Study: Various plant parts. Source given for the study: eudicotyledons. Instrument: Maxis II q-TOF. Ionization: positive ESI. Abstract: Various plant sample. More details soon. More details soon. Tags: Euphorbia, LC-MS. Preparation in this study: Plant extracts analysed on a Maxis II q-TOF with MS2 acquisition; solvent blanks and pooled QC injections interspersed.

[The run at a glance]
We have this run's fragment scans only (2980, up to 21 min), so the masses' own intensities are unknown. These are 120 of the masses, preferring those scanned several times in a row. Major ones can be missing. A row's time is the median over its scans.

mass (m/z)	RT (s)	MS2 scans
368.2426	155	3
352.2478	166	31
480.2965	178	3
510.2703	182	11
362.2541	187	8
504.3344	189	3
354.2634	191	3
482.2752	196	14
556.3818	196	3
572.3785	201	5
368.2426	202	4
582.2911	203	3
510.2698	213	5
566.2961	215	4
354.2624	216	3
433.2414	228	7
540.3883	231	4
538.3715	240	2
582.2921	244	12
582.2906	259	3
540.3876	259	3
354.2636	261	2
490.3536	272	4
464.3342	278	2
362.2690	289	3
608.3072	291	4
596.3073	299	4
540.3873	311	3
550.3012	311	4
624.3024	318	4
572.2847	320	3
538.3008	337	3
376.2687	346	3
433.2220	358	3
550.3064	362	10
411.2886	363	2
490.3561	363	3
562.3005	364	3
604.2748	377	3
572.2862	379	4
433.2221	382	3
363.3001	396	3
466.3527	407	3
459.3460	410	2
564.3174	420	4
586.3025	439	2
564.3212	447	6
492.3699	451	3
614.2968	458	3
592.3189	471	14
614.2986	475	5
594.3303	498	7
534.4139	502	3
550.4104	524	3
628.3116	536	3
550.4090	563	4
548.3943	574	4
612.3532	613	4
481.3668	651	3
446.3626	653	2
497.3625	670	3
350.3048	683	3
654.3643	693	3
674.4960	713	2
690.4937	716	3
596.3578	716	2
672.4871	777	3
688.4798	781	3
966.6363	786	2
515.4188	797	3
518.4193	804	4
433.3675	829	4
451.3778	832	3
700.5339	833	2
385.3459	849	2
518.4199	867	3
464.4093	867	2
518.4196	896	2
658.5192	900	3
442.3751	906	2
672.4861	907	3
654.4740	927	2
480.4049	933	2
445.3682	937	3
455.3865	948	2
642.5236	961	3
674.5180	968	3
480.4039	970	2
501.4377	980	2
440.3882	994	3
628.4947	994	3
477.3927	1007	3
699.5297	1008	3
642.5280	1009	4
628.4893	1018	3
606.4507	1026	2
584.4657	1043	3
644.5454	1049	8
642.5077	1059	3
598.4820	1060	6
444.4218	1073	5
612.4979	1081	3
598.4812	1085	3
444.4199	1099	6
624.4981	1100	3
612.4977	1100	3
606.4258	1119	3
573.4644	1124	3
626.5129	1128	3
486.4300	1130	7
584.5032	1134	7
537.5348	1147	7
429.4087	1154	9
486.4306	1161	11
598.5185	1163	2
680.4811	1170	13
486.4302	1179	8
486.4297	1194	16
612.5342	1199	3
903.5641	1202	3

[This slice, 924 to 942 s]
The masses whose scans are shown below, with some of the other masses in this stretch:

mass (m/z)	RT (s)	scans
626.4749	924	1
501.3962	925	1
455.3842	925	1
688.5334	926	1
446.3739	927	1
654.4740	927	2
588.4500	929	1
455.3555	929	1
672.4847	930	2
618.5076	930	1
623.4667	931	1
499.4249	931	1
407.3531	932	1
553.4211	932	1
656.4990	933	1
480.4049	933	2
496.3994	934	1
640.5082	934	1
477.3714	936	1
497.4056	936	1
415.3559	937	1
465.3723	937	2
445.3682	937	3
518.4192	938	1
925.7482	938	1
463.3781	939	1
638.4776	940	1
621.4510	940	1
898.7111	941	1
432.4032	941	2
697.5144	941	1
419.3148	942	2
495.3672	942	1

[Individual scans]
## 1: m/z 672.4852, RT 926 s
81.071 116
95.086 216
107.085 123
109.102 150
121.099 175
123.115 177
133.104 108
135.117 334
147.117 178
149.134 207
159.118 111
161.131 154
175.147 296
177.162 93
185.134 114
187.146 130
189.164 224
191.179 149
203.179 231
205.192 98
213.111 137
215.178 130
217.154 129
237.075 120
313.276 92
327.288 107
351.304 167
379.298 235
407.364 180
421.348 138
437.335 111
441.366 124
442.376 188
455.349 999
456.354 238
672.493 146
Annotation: Likely formula C40H62O7 ([M+NH4]+, ion C40H66NO7+).

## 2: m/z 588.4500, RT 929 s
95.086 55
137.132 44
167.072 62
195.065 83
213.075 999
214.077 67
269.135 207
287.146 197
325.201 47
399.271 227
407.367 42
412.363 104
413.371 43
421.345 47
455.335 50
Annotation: Likely formula C32H58O8 ([M+NH4]+, ion C32H62NO8+).
Candidates for C32H58O8 [M+NH4]+, with the chance of each: tris(2-ethylhexyl) 2-acetyloxypropane-1,2,3-tricarboxylate, CCCCC(CC)COC(=O)CC(CC(=O)OCC(CC)CCCC)(OC(C)=O)C(=O)OCC(CC)CCCC (27%) | none of these (73%)

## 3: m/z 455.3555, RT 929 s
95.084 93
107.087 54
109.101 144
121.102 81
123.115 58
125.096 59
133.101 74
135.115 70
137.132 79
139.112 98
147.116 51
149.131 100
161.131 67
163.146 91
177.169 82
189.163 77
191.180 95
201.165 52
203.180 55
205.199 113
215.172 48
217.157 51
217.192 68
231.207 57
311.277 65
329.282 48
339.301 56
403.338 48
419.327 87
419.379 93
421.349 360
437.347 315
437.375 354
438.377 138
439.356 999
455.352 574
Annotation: Composition C30H47O3+; not identified further.

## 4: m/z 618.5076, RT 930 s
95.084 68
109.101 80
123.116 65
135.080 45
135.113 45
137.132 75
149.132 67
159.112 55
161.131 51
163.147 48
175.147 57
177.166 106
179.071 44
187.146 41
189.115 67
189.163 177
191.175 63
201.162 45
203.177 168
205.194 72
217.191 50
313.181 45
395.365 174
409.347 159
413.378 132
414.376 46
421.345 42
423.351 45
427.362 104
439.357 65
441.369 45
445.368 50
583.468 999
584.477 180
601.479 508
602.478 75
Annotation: Tentative composition C38H68NO5+.

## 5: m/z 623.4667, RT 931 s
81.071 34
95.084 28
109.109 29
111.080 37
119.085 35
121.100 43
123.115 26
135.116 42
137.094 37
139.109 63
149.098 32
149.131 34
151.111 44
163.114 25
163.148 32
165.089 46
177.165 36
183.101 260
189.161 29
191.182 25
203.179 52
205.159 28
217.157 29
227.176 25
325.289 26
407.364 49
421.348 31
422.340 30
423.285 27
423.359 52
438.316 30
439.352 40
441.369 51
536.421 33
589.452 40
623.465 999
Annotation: Tentative composition C38H64NaO5+. This ion alone may not settle the call.

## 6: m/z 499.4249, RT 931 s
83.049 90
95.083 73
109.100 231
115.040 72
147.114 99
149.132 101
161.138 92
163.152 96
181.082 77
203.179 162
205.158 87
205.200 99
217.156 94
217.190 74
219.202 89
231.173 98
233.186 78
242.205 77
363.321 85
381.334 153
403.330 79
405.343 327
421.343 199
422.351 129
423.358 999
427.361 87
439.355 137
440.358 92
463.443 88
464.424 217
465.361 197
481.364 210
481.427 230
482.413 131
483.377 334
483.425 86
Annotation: Tentative composition C32H55N2O2+. This ion alone may not settle the call.

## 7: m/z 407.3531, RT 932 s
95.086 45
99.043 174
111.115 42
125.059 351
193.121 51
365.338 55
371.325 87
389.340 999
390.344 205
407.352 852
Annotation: Composition C26H47O3+; not identified further. This scan alone may not settle the call.

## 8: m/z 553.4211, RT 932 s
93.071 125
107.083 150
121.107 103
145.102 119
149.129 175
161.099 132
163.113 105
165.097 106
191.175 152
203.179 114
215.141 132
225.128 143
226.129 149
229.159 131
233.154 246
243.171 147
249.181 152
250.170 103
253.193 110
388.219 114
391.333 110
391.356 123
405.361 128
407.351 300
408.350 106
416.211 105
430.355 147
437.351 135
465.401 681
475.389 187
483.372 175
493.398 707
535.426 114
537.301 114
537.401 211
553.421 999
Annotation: Ranked ion formulas (unconfirmed): C31H57N2O6+ 0.28. Neutral losses: C2H4O2 to 493.398. Low-mass fragments fit 93.071 C7H9+.

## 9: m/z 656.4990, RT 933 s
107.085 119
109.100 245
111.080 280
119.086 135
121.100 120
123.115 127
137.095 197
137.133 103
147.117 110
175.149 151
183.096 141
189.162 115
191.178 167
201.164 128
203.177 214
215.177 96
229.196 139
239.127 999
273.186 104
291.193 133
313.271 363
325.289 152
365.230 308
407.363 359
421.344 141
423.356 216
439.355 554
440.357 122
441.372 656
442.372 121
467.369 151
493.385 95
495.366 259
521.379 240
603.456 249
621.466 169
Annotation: Ranked ion formulas (unconfirmed): C37H71NO6P+ 0.30. Neutral losses: H2O + NH3 to 621.466. Low-mass fragments fit 137.133 C10H17+.

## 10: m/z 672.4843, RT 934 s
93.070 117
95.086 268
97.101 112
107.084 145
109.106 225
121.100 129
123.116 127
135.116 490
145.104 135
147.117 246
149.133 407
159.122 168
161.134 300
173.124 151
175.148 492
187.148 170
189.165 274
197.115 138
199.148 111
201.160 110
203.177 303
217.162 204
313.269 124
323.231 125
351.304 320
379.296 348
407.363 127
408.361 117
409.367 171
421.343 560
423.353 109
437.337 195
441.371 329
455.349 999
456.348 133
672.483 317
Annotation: Likely formula C40H62O7 ([M+NH4]+, ion C40H66NO7+).

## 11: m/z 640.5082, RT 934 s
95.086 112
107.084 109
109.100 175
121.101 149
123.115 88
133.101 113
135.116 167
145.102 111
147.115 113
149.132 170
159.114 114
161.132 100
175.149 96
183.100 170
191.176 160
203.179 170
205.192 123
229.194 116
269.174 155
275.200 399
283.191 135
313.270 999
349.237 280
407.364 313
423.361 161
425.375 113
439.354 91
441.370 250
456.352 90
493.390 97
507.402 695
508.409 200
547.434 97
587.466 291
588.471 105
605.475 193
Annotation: Tentative composition C37H70NO7+. This scan alone may not settle the call.

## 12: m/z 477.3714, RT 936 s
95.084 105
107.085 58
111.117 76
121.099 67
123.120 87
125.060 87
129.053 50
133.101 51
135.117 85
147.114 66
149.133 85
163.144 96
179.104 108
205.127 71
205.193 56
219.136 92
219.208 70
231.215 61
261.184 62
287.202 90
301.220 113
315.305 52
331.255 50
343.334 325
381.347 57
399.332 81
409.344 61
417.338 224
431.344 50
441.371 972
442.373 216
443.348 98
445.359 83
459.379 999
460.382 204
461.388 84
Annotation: Low-mass fragments fit 111.117 C8H15+.

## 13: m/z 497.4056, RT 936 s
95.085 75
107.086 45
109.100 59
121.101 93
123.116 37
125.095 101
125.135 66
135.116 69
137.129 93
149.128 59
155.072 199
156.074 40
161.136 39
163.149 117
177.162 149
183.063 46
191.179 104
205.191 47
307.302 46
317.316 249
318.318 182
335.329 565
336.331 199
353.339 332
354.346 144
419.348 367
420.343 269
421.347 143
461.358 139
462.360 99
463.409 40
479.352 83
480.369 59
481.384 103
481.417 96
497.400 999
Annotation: Tentative composition C29H54NO5+. The selected precursor is its M+1 isotope peak.

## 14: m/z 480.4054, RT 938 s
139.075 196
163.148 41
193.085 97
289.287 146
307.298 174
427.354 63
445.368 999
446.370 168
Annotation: Likely formula C29H50O4 ([M+NH4]+, ion C29H54NO4+).

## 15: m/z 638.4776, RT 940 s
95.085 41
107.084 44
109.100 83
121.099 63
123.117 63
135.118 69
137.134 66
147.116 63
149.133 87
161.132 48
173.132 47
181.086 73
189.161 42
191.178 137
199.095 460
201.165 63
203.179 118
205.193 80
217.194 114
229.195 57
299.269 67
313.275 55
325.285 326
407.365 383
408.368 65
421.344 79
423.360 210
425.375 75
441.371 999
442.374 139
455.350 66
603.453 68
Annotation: Tentative composition C40H64NO5+.

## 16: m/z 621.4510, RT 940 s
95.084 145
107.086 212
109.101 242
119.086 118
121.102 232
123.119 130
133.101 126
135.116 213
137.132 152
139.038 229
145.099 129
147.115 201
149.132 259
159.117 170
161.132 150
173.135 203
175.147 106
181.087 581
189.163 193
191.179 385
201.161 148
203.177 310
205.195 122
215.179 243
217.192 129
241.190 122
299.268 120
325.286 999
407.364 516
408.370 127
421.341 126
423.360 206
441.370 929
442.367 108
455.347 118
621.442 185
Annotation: Tentative composition C40H61O5+.

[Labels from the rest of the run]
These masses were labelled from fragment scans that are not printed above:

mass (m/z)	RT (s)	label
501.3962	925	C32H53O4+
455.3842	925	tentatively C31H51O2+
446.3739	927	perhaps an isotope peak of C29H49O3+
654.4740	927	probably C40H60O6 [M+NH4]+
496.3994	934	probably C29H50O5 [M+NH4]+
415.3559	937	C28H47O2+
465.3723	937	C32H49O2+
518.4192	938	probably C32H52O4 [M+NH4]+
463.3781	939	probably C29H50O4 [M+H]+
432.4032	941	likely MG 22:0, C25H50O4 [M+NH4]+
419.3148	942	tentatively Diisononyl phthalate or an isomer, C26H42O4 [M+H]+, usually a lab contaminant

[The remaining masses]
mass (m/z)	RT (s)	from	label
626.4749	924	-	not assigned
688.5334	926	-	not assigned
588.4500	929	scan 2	probably C32H58O8 [M+NH4]+
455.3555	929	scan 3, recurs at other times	probably C30H47O3+ (perhaps background, or a peak's tail)
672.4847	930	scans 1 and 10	probably C40H62O7 [M+NH4]+
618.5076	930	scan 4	tentatively C38H68NO5+
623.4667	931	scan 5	tentatively C38H64NaO5+
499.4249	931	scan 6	tentatively C32H55N2O2+
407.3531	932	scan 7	probably C26H47O3+
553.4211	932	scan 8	not assigned
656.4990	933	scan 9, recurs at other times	not assigned (perhaps background, or a peak's tail)
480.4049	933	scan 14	probably C29H50O4 [M+NH4]+
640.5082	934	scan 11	tentatively C37H70NO7+
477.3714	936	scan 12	not assigned
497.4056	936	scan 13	perhaps an isotope peak of C29H54NO5+
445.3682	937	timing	probably [M+H-H2O]+ of the molecule that gives 480.4049 (C29H50O4)
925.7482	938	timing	probably [2M+H]+ of the molecule that gives 463.3781 (C29H50O4)
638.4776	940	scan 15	tentatively C40H64NO5+
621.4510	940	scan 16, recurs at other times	tentatively C40H61O5+ (perhaps background, or a peak's tail)
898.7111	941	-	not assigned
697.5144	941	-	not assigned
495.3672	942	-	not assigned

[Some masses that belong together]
- At 933 s, 2 masses probably come from one molecule, C29H50O4: 480.4049 [M+NH4]+ and 445.3682 [M+H-H2O]+.
- At 939 s, 2 masses probably come from one molecule, C29H50O4: 463.3781 [M+H]+ and 925.7482 [2M+H]+.